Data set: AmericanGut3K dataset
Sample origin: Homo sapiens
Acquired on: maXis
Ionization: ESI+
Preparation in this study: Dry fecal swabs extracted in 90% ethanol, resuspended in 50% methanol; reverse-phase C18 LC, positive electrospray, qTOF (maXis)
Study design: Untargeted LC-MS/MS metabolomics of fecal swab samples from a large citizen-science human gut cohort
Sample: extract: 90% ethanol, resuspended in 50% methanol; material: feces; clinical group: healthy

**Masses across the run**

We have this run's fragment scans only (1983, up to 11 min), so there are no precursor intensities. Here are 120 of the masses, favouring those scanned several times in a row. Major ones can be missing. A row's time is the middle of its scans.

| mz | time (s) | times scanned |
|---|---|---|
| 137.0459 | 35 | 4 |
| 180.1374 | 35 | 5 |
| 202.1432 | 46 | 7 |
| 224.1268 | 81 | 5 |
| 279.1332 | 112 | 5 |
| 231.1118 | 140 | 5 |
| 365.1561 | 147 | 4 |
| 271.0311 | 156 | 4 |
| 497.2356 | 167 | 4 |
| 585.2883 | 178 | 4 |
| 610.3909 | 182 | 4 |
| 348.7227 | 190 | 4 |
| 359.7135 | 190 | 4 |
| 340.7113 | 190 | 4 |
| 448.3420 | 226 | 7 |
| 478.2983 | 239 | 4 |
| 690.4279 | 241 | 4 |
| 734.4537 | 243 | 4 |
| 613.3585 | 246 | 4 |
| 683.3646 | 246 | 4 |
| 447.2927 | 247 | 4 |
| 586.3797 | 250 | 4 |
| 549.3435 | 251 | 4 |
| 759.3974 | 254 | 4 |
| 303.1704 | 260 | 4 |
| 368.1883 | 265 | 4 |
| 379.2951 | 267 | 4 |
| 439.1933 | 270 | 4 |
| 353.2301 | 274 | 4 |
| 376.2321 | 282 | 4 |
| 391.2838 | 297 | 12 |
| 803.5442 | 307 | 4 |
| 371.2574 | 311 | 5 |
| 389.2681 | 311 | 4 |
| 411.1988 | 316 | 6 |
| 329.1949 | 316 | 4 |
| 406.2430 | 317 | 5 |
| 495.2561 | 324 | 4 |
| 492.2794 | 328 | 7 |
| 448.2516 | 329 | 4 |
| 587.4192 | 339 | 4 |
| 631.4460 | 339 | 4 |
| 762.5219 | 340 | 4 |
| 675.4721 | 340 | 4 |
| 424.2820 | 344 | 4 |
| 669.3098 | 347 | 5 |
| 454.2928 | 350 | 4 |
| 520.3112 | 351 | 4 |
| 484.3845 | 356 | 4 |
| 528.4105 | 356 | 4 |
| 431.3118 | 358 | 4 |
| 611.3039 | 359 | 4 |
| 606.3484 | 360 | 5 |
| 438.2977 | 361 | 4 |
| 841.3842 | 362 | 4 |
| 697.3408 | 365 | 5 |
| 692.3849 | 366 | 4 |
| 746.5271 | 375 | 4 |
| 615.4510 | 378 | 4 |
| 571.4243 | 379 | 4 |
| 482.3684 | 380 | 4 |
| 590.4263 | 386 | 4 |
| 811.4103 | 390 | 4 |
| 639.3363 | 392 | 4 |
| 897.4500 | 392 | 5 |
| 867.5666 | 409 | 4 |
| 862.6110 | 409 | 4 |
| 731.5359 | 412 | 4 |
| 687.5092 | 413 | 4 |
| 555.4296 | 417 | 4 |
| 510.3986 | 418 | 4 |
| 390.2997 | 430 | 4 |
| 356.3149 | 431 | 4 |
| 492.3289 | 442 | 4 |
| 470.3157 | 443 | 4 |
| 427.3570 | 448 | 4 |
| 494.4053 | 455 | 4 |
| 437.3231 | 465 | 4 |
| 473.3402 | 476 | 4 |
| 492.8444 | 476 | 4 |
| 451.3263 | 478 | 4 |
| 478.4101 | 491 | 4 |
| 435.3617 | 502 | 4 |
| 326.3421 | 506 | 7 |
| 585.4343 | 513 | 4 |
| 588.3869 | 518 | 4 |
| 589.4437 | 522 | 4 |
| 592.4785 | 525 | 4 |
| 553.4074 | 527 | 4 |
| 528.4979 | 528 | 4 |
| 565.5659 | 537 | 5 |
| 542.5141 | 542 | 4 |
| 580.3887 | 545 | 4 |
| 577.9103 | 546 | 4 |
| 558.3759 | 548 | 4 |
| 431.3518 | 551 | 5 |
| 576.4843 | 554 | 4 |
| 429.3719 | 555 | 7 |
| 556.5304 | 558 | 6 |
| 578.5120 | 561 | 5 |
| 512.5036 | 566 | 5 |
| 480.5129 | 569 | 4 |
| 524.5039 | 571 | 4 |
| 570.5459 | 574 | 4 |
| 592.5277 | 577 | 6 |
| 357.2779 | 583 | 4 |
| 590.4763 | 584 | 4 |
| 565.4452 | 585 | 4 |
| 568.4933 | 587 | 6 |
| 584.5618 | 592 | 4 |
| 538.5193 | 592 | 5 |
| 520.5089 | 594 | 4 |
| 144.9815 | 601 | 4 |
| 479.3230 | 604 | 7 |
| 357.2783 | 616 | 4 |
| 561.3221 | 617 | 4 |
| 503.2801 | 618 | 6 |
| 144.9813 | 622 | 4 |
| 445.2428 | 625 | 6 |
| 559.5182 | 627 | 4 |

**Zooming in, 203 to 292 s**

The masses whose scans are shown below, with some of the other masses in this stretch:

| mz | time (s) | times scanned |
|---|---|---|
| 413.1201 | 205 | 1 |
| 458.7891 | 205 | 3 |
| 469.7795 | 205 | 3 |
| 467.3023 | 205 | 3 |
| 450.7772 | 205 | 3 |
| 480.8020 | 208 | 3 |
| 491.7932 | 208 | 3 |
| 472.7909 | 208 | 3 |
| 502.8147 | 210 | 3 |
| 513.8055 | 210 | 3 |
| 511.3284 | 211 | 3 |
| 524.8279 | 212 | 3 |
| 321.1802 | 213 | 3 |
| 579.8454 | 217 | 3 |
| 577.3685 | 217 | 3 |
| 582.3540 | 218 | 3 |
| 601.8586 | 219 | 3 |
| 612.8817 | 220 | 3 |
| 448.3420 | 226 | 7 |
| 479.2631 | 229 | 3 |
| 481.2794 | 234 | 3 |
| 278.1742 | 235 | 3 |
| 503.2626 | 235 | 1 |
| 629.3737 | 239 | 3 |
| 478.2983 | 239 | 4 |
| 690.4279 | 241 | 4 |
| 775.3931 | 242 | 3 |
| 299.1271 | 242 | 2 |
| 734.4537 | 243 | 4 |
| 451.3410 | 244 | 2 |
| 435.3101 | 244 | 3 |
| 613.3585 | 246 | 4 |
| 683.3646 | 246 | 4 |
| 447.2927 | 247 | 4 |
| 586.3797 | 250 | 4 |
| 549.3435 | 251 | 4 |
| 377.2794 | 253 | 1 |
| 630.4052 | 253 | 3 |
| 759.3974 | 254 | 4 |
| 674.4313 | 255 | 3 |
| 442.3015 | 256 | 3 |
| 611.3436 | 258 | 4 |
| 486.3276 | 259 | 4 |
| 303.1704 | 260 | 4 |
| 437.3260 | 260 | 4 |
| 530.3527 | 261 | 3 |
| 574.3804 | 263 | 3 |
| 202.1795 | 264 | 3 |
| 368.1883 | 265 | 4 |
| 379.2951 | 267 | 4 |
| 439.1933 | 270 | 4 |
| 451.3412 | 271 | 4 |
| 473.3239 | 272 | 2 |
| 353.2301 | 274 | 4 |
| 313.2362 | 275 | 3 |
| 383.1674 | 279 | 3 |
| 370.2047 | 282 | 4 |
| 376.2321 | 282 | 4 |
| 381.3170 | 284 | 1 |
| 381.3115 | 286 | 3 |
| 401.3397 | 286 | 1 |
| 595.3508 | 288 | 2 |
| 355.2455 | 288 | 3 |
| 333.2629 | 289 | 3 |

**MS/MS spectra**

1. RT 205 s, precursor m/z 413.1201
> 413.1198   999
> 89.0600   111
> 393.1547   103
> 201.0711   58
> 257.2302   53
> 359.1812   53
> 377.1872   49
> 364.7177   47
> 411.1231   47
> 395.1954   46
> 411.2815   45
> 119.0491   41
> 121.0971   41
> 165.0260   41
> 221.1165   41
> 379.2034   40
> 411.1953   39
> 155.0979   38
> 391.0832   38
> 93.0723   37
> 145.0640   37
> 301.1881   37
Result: Tentative composition C20H22NaO8+.

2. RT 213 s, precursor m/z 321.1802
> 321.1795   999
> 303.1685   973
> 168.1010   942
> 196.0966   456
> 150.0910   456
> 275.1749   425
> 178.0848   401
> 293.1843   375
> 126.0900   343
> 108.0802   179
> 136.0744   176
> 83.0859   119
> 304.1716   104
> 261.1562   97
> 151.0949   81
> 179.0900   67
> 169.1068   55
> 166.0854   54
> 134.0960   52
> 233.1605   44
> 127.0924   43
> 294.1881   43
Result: Ion C17H25N2O4+, likely [M+H]+ of C17H24N2O4; structure open.
Peak formulas, by exact mass: 321.1795 = C17H25N2O4+ precursor | 303.1685 = C17H23N2O3+ loss of H2O | 293.1843 = C16H25N2O3+ loss of CO | 275.1749 = C16H23N2O2+ loss of CH2O2 | 196.0966 = C10H14NO3+ | 178.0848 = C10H12NO2+ | 168.1010 = C9H14NO2+ | 166.0854 = C9H12NO2+ | 150.0910 = C9H12NO+ | 136.0744 = C8H10NO+ | 134.0960 = C9H12N+ | 126.0900 = C7H12NO+ | 108.0802 = C7H10N+ | 83.0859 = C6H11+

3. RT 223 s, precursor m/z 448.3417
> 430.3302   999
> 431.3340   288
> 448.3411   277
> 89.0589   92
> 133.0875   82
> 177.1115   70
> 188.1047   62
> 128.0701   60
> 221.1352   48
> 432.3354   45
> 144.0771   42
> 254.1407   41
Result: Ion formula C27H46NO4+; adduct and structure open. Likely class: Steroids and steroid derivatives.
Peak formulas, by exact mass: 448.3411 = C27H46NO4+ precursor | 430.3302 = C27H44NO3+ loss of H2O | 128.0701 = C6H10NO2+

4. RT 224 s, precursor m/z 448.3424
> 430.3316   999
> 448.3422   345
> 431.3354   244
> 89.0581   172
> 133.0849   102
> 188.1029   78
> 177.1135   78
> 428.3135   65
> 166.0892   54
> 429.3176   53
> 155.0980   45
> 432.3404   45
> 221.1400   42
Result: Ion formula C27H46NO4+; adduct and structure open. Likely class: Steroids and steroid derivatives.
Peak formulas, by exact mass: 448.3422 = C27H46NO4+ precursor | 430.3316 = C27H44NO3+ loss of H2O

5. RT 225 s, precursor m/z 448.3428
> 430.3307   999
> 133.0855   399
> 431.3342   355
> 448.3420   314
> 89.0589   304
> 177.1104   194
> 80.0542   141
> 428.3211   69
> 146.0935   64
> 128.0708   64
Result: Ion formula C27H46NO4+; adduct and structure open. Likely class: Steroids and steroid derivatives.
Peak formulas, by exact mass: 448.3420 = C27H46NO4+ precursor | 430.3307 = C27H44NO3+ loss of H2O | 128.0708 = C6H10NO2+

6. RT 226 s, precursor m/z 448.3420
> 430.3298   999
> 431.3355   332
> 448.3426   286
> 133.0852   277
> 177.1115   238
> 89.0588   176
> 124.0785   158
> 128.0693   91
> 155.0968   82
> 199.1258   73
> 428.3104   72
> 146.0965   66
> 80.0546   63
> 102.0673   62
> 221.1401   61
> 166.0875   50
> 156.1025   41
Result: Ion formula C27H46NO4+; adduct and structure open. Likely class: Steroids and steroid derivatives.
Peak formulas, by exact mass: 448.3426 = C27H46NO4+ precursor | 430.3298 = C27H44NO3+ loss of H2O | 146.0965 = C10H12N+ | 128.0693 = C6H10NO2+

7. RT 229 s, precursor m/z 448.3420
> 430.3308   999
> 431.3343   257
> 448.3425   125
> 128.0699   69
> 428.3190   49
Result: Ion formula C27H46NO4+; adduct and structure open. Likely class: Steroids and steroid derivatives.
Peak formulas, by exact mass: 448.3425 = C27H46NO4+ precursor | 430.3308 = C27H44NO3+ loss of H2O | 128.0699 = C6H10NO2+

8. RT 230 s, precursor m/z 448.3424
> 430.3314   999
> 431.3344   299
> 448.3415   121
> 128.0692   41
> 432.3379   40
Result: Ion formula C27H46NO4+; adduct and structure open. Likely class: Steroids and steroid derivatives.
Peak formulas, by exact mass: 448.3415 = C27H46NO4+ precursor | 430.3314 = C27H44NO3+ loss of H2O | 128.0692 = C6H10NO2+

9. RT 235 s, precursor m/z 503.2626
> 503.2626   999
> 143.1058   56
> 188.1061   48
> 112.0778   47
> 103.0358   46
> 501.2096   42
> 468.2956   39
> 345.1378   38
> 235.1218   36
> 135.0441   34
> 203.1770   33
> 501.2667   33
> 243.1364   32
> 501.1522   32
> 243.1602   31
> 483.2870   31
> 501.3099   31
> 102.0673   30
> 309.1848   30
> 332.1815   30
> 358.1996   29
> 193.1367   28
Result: Tentative composition C26H40NaO8+. This scan alone may not settle the call.

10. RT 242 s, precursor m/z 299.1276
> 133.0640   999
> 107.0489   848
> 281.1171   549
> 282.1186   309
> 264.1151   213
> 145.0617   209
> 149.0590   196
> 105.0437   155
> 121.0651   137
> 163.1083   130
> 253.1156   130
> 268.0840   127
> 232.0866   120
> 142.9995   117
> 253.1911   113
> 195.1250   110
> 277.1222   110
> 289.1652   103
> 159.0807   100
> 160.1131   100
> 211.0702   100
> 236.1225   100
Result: Ion formula C18H19O4+; adduct and structure open.
Candidates for C18H18O4 [M+H]+, with the chance of each: Enterolactone, O=C1OCC(Cc2cccc(O)c2)C1Cc1cccc(O)c1: 26% | 3,4-bis[(4-hydroxyphenyl)methyl]oxolan-2-one, O=C1OCC(Cc2ccc(O)cc2)C1Cc1ccc(O)cc1: 5% | not listed: 69%
Peak formulas, by exact mass: 281.1171 = C18H17O3+ loss of H2O | 232.0866 = C17H12O+• | 159.0807 = C11H11O+ | 149.0590 = C9H9O2+ | 133.0640 = C9H9O+ | 121.0651 = C8H9O+ | 107.0489 = C7H7O+

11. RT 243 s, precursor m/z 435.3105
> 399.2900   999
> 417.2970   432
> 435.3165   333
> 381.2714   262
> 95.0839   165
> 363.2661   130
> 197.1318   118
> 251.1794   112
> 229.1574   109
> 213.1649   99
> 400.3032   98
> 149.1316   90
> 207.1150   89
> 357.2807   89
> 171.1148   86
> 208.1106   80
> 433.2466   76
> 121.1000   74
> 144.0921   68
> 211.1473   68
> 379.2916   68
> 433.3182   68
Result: Ion formula C26H43O5+; adduct and structure open.
Peak formulas, by exact mass: 417.2970 = C26H41O4+ loss of H2O | 399.2900 = C26H39O3+ loss of 2 H2O | 363.2661 = C26H35O+ | 229.1574 = C16H21O+ | 211.1473 = C16H19+ | 207.1150 = C16H15+ | 197.1318 = C15H17+ | 149.1316 = C11H17+ | 121.1000 = C9H13+

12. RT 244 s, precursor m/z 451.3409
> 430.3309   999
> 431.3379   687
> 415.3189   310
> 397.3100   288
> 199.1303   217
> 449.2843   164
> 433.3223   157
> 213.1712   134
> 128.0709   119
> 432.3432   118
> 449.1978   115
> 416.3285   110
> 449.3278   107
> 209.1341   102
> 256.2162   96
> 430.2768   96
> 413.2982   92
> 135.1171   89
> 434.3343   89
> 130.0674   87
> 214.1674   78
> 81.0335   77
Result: Tentative composition C27H47O5+. Some main peaks are unassigned, so the spectrum may be mixed.

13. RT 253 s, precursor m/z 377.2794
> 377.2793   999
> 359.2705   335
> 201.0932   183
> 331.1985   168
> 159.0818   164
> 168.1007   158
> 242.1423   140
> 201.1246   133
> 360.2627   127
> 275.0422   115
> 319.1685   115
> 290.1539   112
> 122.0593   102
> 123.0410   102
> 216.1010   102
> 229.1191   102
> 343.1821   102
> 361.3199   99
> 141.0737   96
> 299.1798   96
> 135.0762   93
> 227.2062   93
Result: Tentative composition C22H37N2O3+.

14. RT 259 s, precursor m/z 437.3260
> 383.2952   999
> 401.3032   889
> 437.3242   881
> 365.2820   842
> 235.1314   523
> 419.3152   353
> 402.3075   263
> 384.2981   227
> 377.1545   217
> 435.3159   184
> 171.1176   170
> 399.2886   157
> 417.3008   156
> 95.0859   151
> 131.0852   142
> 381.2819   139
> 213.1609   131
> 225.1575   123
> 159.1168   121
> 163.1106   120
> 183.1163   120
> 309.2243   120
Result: Ion formula C26H45O5+; adduct and structure open.
Peak formulas, by exact mass: 437.3242 = C26H45O5+ precursor | 419.3152 = C26H43O4+ loss of H2O | 401.3032 = C26H41O3+ loss of 2 H2O | 383.2952 = C26H39O2+ loss of 3 H2O | 365.2820 = C26H37O+ | 235.1314 = C14H19O3+ | 183.1163 = C14H15+ | 163.1106 = C11H15O+ | 159.1168 = C12H15+ | 131.0852 = C10H11+ | 95.0859 = C7H11+

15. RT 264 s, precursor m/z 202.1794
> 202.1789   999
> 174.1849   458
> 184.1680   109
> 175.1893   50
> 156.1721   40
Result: Ion C11H24NO2+, likely [M+H]+ of C11H23NO2; structure open.
Candidates for C11H23NO2 [M+H]+, with the chance of each: CCCCCCCCN(C=O)CCO (in silico): 18% | not listed: 82%
Peak formulas, by exact mass: 202.1789 = C11H24NO2+ precursor | 184.1680 = C11H22NO+ loss of H2O | 174.1849 = C10H24NO+ loss of CO

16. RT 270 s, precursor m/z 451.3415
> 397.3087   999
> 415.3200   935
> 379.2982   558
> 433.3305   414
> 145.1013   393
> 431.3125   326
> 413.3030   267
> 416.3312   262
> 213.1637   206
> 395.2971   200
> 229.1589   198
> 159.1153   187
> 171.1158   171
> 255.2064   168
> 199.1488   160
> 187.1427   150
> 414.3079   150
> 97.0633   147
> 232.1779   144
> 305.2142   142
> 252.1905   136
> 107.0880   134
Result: Ion formula C27H47O5+; adduct and structure open. Likely class: Steroids and steroid derivatives.
Peak formulas, by exact mass: 433.3305 = C27H45O4+ loss of H2O | 415.3200 = C27H43O3+ loss of 2 H2O | 397.3087 = C27H41O2+ loss of 3 H2O | 379.2982 = C27H39O+ | 229.1589 = C16H21O+ | 213.1637 = C16H21+ | 171.1158 = C13H15+ | 159.1153 = C12H15+ | 145.1013 = C11H13+

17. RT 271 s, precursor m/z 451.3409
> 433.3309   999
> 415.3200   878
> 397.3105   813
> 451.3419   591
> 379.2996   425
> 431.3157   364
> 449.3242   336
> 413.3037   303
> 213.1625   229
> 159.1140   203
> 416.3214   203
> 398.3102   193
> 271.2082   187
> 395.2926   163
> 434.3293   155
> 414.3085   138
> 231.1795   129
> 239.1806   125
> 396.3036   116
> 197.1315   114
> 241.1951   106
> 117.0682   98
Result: Ion formula C27H47O5+; adduct and structure open. Likely class: Steroids and steroid derivatives.
Peak formulas, by exact mass: 451.3419 = C27H47O5+ precursor | 433.3309 = C27H45O4+ loss of H2O | 415.3200 = C27H43O3+ loss of 2 H2O | 397.3105 = C27H41O2+ loss of 3 H2O | 379.2996 = C27H39O+ | 241.1951 = C18H25+ | 213.1625 = C16H21+ | 197.1315 = C15H17+

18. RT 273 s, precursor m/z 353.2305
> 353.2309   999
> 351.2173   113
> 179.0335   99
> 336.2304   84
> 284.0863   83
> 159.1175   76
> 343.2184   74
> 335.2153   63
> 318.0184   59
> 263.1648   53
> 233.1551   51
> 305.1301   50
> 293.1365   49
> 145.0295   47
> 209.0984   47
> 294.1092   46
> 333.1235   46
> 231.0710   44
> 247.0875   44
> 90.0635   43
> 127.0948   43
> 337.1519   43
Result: Tentative composition C20H33O5+. This scan alone may not settle the call.

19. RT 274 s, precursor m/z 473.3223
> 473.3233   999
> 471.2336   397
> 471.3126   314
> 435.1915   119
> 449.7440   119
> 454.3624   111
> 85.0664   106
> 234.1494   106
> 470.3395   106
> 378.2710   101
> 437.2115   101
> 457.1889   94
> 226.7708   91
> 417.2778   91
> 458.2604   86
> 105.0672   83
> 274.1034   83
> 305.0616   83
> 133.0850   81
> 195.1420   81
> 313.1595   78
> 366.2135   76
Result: Tentative composition C27H46NaO5+. This ion alone may not settle the call.

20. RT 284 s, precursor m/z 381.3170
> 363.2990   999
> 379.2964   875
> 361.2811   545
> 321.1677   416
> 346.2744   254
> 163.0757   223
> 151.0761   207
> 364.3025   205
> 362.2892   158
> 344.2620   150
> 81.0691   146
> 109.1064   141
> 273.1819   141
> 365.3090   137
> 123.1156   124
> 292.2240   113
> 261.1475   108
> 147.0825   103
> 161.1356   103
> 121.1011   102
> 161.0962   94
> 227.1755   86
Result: Fragments with one fitting formula: 123.1156 C9H15+, 121.1011 C9H13+, 81.0691 C6H9+.

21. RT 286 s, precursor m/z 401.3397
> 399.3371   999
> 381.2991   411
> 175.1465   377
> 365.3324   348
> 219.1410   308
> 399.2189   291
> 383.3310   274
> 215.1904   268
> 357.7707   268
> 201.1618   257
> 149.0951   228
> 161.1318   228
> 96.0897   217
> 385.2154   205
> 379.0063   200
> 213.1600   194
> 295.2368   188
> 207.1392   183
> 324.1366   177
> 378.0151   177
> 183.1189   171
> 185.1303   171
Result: Tentative composition C27H45O2+.

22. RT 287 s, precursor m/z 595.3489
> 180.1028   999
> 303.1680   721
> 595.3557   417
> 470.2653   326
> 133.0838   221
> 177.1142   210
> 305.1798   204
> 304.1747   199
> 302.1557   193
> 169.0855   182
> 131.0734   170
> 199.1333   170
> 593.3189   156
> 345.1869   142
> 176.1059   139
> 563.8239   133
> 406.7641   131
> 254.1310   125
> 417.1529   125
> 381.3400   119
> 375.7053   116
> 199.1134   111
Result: Tentative composition C33H47N4O6+. Likely class: Tetrapyrroles and derivatives.
Peak formulas, by exact mass: 345.1869 = C15H27N3O6+• | 305.1798 = C12H25N4O5+ | 304.1747 = C14H26NO6+ | 303.1680 = C17H23N2O3+ | 302.1557 = C12H22N4O5+• | 199.1333 = C11H19O3+ | 176.1059 = C11H14NO+ | 169.0855 = C9H13O3+ | 131.0734 = C9H9N+•

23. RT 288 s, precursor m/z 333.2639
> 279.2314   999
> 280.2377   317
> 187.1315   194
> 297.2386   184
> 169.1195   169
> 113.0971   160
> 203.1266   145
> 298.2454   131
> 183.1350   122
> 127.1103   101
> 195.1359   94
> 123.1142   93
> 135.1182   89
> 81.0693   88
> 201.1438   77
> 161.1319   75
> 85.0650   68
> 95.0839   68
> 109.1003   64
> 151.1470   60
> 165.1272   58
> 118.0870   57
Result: Ion C18H37O5+, likely [M+H]+ of C18H36O5; structure open. Likely class: Fatty Acyls.
Candidates for C18H36O5 [M+H]+, with the chance of each: 10,11,12-trihydroxyoctadecanoic acid, CCCCCCC(O)C(O)C(O)CCCCCCCCC(=O)O: 9% | 9,11,12-trihydroxyoctadecanoic acid, CCCCCCC(O)C(O)CC(O)CCCCCCCC(=O)O: 4% | 9,10,12-trihydroxyoctadecanoic acid, CCCCCCC(O)CC(O)C(O)CCCCCCCC(=O)O: 4% | Isophloionolic acid, O=C(O)CCCCCCCC(O)C(O)CCCCCCCCO: 3% | not listed: 80%
Peak formulas, by exact mass: 279.2314 = C18H31O2+ loss of 3 H2O | 203.1266 = C10H19O4+ | 187.1315 = C10H19O3+ | 165.1272 = C11H17O+ | 161.1319 = C12H17+ | 151.1470 = C11H19+ | 127.1103 = C8H15O+ | 109.1003 = C8H13+ | 85.0650 = C5H9O+ | 81.0693 = C6H9+

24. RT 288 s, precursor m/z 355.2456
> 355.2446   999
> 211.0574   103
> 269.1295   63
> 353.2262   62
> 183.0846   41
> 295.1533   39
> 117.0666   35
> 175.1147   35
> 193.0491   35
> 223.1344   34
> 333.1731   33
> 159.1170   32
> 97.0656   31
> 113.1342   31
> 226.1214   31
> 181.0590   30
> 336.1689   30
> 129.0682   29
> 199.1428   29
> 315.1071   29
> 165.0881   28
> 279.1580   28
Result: Elutes with scan 23, and together they fit one molecule, C18H36O5, as [M+H]+ there and [M+Na]+ here. So this ion is probably C18H36NaO5+.

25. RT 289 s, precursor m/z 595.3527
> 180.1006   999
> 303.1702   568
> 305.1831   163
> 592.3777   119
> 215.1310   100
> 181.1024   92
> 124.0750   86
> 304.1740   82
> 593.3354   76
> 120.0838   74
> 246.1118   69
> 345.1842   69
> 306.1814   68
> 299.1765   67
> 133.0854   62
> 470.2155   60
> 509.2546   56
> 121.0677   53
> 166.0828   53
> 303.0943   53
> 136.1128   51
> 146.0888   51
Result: Tentative composition C33H47N4O6+. This scan alone may not settle the call.
Peak formulas, by exact mass: 345.1842 = C24H25O2+ | 305.1831 = C17H25N2O3+ | 303.1702 = C17H23N2O3+ | 303.0943 = C15H15N2O5+ | 299.1765 = C23H23+ | 246.1118 = C14H16NO3+ | 215.1310 = C14H17NO+• | 180.1006 = C10H14NO2+ | 124.0750 = C7H10NO+

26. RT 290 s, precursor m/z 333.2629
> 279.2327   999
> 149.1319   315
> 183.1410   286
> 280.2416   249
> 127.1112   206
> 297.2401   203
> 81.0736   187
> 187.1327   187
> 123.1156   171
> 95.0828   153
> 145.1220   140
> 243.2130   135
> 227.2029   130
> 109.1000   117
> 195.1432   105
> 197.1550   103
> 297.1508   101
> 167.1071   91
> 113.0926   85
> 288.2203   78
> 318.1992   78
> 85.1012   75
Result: Ion C18H37O5+, likely [M+H]+ of C18H36O5; structure open.

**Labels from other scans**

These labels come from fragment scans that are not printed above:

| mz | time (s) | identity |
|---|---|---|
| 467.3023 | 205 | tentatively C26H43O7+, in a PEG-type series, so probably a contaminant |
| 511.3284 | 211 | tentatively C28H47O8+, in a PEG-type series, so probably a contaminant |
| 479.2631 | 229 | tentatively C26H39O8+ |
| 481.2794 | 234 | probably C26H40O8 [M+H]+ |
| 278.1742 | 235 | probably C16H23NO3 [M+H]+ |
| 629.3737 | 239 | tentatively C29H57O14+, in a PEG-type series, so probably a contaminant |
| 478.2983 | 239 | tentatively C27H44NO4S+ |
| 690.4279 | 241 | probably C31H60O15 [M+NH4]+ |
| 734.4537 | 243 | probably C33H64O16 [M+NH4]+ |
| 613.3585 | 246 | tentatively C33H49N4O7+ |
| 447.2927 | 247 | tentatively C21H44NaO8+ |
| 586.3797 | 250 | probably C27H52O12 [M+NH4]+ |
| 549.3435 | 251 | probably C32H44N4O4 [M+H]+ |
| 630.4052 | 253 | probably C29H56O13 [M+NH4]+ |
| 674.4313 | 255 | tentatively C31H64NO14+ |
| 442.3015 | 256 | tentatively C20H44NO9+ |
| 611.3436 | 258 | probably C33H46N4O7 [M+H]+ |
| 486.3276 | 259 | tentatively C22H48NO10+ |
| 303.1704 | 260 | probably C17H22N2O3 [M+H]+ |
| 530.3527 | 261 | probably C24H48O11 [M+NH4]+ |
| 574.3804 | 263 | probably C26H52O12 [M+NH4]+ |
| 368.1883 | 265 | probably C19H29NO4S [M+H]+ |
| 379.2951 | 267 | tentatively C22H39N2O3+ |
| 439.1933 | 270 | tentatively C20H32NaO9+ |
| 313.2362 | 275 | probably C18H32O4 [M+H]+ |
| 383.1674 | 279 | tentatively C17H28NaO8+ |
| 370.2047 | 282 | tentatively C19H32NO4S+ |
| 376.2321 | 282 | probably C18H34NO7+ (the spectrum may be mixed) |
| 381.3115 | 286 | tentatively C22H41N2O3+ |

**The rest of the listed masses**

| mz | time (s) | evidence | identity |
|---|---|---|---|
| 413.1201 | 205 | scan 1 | tentatively C20H22NaO8+ |
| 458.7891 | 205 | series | probably a PEG-type polymer or detergent, in a series 44.026 Da apart in neutral mass |
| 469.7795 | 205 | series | probably a PEG-type polymer or detergent, in a series 44.026 Da apart in neutral mass |
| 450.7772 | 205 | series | probably a PEG-type polymer or detergent, in a series 44.026 Da apart in neutral mass |
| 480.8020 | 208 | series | probably a PEG-type polymer or detergent, in a series 44.026 Da apart in neutral mass |
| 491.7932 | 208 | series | probably a PEG-type polymer or detergent, in a series 44.026 Da apart in neutral mass |
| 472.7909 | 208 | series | probably a PEG-type polymer or detergent, in a series 44.026 Da apart in neutral mass |
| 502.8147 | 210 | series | probably a PEG-type polymer or detergent, in a series 44.026 Da apart in neutral mass |
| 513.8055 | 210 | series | probably a PEG-type polymer or detergent, in a series 44.026 Da apart in neutral mass |
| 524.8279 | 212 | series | probably a PEG-type polymer or detergent, in a series 44.026 Da apart in neutral mass |
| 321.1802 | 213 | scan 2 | probably C17H24N2O4 [M+H]+ |
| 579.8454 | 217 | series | probably a PEG-type polymer or detergent, in a series 44.026 Da apart in neutral mass |
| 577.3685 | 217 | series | probably a PEG-type polymer or detergent, in a series 44.026 Da apart in neutral mass |
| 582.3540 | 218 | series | probably a PEG-type polymer or detergent, in a series 44.026 Da apart in neutral mass |
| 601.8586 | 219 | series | probably a PEG-type polymer or detergent, in a series 44.026 Da apart in neutral mass |
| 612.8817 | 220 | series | probably a PEG-type polymer or detergent, in a series 44.026 Da apart in neutral mass |
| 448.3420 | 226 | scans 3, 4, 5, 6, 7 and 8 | C27H46NO4+ |
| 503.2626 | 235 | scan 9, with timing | probably [M+Na]+ of the molecule that gives 481.2794 (C26H40O8) |
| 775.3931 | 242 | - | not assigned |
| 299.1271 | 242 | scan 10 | C18H19O4+ |
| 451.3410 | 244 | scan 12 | tentatively C27H47O5+ (the spectrum may be mixed) |
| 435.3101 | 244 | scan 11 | C26H43O5+ |
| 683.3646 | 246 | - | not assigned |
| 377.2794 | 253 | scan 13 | tentatively C22H37N2O3+ |
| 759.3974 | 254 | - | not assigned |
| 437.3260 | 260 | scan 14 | C26H45O5+ |
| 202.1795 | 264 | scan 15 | probably C11H23NO2 [M+H]+ |
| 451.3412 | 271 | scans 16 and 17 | C27H47O5+ |
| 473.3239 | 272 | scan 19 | tentatively C27H46NaO5+ |
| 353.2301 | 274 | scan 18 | tentatively C20H33O5+ |
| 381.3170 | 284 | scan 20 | not assigned |
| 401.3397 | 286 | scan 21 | tentatively C27H45O2+ |
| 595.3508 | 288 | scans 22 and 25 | tentatively C33H47N4O6+ |
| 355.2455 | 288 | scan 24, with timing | probably [M+Na]+ of the molecule that gives 333.2629 (C18H36O5) |
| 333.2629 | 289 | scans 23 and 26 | probably C18H36O5 [M+H]+ |

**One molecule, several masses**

- At 234 s, 2 masses probably come from one molecule, C26H40O8: 481.2794 [M+H]+ and 503.2626 [M+Na]+.
- At 289 s, 2 masses probably come from one molecule, C18H36O5: 333.2629 [M+H]+ and 355.2455 [M+Na]+.